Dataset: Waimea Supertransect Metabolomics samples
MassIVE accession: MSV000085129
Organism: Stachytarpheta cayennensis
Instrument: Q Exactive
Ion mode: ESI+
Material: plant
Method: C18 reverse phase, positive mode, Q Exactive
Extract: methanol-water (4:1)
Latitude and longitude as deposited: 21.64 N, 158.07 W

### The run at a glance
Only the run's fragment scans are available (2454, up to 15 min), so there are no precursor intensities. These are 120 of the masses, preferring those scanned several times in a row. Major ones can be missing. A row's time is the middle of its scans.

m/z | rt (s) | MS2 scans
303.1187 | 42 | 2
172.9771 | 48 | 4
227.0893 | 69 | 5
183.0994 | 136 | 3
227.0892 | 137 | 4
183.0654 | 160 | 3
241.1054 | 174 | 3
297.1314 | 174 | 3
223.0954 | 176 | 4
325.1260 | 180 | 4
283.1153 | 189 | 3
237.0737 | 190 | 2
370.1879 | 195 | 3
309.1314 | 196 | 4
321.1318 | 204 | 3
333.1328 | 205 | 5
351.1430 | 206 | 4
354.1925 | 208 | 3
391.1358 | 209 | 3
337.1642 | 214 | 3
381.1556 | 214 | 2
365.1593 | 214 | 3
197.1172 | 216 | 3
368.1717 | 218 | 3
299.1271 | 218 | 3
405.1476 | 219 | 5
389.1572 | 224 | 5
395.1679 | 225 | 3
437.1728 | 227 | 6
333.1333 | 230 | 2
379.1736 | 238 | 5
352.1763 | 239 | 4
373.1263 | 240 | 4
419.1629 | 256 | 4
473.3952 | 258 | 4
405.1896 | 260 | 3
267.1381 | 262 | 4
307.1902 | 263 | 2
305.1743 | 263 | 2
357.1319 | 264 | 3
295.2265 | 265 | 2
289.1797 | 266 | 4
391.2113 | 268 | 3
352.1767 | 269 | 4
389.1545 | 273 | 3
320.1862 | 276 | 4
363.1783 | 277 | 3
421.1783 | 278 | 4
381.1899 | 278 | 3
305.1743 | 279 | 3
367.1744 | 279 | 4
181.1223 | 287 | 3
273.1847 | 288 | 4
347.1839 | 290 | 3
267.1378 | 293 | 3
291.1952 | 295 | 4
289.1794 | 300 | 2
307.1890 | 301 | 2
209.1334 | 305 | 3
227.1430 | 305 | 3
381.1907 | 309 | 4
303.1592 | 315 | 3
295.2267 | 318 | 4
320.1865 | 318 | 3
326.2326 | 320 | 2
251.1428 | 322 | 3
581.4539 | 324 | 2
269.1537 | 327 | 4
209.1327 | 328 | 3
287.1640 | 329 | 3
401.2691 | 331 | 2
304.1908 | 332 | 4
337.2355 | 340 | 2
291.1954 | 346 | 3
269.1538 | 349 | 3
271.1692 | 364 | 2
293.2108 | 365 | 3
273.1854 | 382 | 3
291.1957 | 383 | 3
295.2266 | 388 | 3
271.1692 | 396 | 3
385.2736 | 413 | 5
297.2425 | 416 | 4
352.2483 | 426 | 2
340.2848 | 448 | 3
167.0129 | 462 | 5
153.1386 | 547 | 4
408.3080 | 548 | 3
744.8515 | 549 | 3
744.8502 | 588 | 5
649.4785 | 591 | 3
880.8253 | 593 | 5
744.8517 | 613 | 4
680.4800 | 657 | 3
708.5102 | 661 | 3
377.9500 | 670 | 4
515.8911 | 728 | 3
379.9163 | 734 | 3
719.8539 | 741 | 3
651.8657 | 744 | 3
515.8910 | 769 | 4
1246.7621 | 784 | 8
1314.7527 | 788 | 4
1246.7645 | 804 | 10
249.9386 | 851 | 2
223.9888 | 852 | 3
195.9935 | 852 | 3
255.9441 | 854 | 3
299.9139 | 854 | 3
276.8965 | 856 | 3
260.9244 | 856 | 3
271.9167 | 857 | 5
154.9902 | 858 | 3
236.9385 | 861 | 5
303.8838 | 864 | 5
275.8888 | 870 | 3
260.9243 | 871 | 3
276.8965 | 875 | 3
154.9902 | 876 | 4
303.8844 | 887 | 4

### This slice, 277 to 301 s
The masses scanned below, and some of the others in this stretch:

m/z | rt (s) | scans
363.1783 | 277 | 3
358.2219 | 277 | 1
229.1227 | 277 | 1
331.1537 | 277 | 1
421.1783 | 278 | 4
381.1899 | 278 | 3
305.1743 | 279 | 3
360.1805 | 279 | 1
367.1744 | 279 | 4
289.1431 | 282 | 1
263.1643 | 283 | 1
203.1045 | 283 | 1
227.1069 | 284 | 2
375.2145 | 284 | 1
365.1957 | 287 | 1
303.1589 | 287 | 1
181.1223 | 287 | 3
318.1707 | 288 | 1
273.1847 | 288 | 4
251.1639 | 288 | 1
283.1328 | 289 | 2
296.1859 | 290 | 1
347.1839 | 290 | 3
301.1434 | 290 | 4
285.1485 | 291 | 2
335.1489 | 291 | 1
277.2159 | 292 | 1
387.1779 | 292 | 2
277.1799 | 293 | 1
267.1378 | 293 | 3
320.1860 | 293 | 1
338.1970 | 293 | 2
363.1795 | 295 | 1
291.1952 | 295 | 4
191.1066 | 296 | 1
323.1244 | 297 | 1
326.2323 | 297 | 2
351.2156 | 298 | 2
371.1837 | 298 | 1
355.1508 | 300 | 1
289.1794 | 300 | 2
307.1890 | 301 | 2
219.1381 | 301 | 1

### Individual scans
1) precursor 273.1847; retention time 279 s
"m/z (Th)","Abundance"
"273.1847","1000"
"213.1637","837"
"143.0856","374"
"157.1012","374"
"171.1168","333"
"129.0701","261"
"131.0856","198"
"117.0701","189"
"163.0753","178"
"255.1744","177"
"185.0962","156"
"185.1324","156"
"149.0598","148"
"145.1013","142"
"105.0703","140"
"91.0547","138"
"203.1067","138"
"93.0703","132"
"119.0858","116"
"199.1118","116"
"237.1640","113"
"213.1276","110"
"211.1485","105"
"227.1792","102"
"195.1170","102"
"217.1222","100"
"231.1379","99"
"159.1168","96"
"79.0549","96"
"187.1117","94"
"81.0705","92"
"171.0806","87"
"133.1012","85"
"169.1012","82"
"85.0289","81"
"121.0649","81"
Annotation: Assigned product ions: 213.1637 C16H21+, 143.0856 C11H11+. Composition C18H25O2+; not identified further.

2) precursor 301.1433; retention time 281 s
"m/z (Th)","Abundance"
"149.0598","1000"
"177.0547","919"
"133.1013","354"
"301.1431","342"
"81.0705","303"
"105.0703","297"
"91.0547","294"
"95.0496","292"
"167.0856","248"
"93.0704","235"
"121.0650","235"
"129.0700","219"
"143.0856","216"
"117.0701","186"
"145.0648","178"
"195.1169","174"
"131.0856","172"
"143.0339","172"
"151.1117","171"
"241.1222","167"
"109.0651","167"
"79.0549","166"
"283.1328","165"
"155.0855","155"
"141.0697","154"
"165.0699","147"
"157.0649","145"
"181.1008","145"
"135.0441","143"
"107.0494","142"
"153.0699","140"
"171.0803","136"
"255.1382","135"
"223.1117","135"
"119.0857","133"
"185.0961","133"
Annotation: Composition C18H21O4+; not identified further.

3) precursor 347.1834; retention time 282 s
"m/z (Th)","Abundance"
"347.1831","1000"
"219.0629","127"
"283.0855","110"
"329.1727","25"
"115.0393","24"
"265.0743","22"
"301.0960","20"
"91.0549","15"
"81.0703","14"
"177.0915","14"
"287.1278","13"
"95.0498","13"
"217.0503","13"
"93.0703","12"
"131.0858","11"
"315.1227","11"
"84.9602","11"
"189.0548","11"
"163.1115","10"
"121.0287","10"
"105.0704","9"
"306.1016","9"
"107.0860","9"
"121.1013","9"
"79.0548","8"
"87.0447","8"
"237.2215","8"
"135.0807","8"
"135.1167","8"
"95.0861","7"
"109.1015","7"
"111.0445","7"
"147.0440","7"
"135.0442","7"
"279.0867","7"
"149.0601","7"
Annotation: Mass differences fit H2O to 329.1727. Assigned ions: 329.1727 C18H26NaO4+, 219.0629 C10H12NaO4+. Likely formula C18H28O5 ([M+Na]+, ion C18H28NaO5+).

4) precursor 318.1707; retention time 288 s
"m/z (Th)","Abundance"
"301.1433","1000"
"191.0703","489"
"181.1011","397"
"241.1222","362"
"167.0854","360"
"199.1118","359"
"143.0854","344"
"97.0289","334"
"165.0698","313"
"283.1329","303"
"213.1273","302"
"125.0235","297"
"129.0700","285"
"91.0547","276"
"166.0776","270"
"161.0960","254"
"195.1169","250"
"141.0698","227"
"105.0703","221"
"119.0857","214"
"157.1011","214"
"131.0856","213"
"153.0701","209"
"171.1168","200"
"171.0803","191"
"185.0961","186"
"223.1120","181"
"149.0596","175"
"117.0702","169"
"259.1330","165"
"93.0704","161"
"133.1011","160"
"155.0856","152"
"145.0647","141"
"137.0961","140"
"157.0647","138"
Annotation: Tentative composition C18H24NO4+. Another ion of the same compound would help confirm this.

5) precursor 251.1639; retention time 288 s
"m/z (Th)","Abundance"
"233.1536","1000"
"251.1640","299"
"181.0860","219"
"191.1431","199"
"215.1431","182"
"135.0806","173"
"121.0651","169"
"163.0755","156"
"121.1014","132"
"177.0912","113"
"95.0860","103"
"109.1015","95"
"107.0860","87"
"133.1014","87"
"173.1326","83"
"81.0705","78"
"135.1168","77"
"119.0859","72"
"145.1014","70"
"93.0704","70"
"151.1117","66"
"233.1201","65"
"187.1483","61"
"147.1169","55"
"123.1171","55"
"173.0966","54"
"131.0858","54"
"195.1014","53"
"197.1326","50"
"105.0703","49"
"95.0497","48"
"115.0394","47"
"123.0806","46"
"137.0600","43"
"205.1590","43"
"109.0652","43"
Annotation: Likely formula C15H22O3 ([M+H]+, ion C15H23O3+).

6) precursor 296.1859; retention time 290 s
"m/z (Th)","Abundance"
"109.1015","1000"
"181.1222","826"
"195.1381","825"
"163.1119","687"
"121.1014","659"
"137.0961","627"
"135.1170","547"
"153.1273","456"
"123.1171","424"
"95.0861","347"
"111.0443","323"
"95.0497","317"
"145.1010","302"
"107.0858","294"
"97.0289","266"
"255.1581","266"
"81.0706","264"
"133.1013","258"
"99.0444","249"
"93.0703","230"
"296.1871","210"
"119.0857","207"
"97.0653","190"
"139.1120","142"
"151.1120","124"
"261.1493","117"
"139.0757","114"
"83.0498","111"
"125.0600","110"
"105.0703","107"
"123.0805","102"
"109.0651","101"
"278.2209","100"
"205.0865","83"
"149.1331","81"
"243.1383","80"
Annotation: Assigned ions: 195.1381 C12H19O2+, 181.1222 C11H17O2+, 109.1015 C8H13+. Likely formula C16H22O4 ([M+NH4]+, ion C16H26NO4+).

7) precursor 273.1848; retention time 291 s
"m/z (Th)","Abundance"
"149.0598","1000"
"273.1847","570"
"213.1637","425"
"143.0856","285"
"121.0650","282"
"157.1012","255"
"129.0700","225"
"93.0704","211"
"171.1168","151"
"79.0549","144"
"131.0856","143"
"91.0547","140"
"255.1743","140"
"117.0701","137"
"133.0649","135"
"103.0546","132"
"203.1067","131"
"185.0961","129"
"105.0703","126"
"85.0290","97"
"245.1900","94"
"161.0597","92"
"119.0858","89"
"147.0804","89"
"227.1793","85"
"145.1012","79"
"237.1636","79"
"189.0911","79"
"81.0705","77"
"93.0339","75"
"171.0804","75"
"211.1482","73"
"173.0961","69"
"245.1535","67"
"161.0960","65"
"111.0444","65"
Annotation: Fragment formulas: 213.1637 C16H21+, 149.0598 C9H9O2+. Composition C18H25O2+; not identified further.

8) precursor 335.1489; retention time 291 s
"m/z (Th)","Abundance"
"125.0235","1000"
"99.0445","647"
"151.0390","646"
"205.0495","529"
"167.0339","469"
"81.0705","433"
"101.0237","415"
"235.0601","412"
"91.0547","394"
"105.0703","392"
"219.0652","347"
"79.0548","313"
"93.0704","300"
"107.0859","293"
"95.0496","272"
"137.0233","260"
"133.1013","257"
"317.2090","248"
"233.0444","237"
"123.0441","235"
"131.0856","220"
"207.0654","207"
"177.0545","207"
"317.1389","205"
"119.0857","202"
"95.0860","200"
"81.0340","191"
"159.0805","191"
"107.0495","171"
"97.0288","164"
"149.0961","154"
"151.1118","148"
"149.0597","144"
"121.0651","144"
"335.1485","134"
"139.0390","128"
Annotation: Assigned ions: 125.0235 C6H5O3+, 99.0445 C5H7O2+. Composition C18H23O6+; not identified further.

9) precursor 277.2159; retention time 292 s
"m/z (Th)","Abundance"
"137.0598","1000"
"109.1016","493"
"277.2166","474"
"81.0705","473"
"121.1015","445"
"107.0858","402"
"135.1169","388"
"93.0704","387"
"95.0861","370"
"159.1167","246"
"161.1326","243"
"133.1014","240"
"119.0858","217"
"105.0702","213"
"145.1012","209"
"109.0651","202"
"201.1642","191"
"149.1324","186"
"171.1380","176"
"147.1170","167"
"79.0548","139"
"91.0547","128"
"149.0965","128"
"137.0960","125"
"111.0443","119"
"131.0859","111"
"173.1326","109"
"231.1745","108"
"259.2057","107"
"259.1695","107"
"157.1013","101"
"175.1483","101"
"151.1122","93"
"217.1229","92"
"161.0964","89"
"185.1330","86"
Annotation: Peaks explained: 137.0598 C8H9O2+, 121.1015 C9H13+, 109.1016 C8H13+, 81.0705 C6H9+. Composition C18H29O2+; not identified further. Class: Fatty Acyls.

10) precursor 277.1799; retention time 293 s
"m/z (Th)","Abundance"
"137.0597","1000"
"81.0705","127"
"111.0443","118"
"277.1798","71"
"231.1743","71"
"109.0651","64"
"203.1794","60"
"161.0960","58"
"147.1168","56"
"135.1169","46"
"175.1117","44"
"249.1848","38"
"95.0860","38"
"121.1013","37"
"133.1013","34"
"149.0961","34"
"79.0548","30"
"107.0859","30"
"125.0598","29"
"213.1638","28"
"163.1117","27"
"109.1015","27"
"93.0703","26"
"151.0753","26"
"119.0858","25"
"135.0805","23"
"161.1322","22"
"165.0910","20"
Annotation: Composition C17H25O3+; not identified further.

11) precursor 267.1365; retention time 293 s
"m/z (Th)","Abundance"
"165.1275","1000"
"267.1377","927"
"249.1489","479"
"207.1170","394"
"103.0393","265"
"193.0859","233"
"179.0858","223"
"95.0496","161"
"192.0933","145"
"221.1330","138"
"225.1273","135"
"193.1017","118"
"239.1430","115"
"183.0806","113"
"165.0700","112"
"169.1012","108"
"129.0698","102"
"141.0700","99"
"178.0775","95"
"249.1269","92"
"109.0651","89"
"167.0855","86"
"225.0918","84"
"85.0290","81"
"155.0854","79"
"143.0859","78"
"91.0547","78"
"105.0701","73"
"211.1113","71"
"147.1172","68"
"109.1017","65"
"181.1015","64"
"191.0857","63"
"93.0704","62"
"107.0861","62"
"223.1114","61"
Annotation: Mass differences fit CO to 239.1430, C2H2O to 225.1273, C2H4O2 to 207.1170. Composition C18H19O2+; not identified further.

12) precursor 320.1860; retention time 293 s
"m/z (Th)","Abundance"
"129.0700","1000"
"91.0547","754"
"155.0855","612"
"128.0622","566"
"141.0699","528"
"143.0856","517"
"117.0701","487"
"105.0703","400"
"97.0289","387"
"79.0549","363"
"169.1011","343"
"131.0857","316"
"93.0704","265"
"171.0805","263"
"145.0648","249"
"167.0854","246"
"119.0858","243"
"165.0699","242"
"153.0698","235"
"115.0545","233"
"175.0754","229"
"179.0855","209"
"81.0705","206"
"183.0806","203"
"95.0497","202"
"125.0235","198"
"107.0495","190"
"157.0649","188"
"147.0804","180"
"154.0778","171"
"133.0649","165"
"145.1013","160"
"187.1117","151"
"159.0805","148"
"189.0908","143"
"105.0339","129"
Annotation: Tentative composition C18H26NO4+.

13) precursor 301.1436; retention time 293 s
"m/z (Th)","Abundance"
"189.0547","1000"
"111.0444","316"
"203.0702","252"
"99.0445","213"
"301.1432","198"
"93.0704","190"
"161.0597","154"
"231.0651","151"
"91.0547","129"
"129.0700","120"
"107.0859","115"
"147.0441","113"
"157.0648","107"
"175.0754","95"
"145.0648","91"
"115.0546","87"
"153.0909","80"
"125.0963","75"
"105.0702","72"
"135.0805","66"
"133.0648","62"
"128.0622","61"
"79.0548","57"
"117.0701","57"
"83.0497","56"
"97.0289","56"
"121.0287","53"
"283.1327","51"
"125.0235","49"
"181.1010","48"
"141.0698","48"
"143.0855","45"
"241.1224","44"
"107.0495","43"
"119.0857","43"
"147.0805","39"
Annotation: Fragments: 203.0702 C12H11O3+, 189.0547 C11H9O3+, 111.0444 C6H7O2+. Composition C18H21O4+; not identified further.

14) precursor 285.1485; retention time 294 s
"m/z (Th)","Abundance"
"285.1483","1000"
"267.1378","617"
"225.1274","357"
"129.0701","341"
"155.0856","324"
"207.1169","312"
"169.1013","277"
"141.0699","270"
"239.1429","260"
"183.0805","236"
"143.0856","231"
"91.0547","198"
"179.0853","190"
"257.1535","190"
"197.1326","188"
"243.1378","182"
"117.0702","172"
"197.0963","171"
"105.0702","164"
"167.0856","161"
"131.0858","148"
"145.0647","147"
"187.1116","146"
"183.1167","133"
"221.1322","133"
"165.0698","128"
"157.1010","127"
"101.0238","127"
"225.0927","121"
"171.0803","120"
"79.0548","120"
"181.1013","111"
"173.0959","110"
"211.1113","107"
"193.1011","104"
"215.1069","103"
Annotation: Assigned product ions: 267.1378 C18H19O2+, 225.1274 C16H17O+, 155.0856 C12H11+, 129.0701 C10H9+. Composition C18H21O3+; not identified further.

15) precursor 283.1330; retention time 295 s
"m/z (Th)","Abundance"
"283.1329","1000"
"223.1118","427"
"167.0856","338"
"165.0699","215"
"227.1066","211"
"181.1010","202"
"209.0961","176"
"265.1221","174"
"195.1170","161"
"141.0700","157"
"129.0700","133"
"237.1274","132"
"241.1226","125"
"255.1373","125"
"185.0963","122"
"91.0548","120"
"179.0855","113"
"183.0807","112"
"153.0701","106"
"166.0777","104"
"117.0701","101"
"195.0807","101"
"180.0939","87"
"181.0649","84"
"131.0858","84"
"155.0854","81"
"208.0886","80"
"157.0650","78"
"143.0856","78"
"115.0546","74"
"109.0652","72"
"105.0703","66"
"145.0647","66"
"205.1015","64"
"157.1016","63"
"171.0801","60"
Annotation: Fragment formulas: 227.1066 C15H15O2+, 223.1118 C16H15O+, 209.0961 C15H13O+, 181.1010 C14H13+, 167.0856 C13H11+, 165.0699 C13H9+. Composition C18H19O3+; not identified further.

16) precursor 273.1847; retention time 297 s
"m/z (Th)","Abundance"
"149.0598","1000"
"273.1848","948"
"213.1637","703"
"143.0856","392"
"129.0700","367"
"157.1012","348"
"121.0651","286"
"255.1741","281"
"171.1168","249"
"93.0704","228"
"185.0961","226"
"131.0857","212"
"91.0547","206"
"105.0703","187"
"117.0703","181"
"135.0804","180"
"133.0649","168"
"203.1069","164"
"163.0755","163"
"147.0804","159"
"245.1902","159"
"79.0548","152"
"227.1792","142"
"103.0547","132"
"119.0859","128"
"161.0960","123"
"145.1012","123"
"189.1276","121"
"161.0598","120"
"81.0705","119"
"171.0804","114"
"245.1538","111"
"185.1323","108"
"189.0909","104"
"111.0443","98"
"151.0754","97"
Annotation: Assigned ions: 213.1637 C16H21+, 149.0598 C9H9O2+, 143.0856 C11H11+. Composition C18H25O2+; not identified further.

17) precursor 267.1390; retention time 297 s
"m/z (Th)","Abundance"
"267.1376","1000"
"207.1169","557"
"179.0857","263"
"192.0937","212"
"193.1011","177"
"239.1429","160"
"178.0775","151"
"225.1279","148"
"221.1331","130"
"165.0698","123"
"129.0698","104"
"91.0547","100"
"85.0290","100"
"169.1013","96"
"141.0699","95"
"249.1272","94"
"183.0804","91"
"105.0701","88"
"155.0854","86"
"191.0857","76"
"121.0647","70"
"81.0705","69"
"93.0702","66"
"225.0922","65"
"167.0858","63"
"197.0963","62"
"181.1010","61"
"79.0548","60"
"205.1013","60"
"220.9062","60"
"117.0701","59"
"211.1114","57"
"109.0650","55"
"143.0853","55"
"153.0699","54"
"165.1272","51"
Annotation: Assigned product ions: 239.1429 C17H19O+, 225.1279 C16H17O+, 221.1331 C17H17+, 207.1169 C16H15+, 193.1011 C15H13+, 179.0857 C14H11+. Composition C18H19O2+; not identified further.
Candidates for C18H20O3 [M+H-H2O]+, with the chance of each: 11% Allogibberic acid, C=C1CC23CC1(O)CCC2c1cccc(C)c1C3C(=O)O; 89% something else

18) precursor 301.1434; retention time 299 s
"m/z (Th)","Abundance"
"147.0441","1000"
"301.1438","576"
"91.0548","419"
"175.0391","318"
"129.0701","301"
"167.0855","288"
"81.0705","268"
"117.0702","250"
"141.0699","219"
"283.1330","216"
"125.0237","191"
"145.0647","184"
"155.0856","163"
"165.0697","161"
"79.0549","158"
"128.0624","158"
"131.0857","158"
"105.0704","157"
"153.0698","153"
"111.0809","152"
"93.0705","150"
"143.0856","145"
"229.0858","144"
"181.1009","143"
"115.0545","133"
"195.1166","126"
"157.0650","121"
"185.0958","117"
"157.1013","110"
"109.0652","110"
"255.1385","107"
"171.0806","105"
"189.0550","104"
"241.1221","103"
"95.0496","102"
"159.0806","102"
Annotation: Composition C18H21O4+; not identified further.

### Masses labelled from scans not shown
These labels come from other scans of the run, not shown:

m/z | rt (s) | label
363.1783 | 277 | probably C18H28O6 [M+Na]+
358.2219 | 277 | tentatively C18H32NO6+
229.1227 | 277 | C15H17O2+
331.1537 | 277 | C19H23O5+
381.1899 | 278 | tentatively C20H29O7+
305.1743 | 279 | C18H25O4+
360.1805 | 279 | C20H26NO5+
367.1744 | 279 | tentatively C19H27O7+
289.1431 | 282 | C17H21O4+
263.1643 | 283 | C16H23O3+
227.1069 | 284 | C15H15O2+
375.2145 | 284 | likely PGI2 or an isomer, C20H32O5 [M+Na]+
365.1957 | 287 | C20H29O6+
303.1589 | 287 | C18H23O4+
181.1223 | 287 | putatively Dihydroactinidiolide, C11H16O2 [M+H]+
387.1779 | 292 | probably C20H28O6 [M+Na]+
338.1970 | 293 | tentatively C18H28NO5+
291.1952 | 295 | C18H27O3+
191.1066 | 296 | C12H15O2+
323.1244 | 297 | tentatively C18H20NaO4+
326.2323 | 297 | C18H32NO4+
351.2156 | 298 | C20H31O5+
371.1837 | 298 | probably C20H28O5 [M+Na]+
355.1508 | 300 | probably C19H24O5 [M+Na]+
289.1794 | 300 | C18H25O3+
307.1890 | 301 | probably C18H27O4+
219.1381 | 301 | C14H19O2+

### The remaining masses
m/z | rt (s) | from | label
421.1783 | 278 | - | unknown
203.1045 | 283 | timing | probably [M+Na]+ of the molecule that gives 181.1223 (putatively Dihydroactinidiolide)
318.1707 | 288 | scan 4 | tentatively C18H24NO4+
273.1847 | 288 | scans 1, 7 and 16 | C18H25O2+
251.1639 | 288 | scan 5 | probably C15H22O3 [M+H]+
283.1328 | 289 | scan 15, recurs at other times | C18H19O3+ (perhaps background, or a peak's tail)
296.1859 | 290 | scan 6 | probably C16H22O4 [M+NH4]+
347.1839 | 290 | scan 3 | probably C18H28O5 [M+Na]+
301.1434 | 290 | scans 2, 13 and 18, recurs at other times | C18H21O4+ (perhaps background, or a peak's tail)
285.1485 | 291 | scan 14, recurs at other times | C18H21O3+ (perhaps background, or a peak's tail)
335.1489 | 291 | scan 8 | C18H23O6+
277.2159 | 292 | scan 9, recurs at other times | C18H29O2+ (perhaps background, or a peak's tail)
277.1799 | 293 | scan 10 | C17H25O3+
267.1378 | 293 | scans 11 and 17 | probably C18H19O2+
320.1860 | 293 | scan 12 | tentatively C18H26NO4+
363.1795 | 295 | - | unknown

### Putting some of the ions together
- At 287 s, 2 masses probably come from one molecule, putatively Dihydroactinidiolide (C11H16O2): 181.1223 [M+H]+ and 203.1045 [M+Na]+.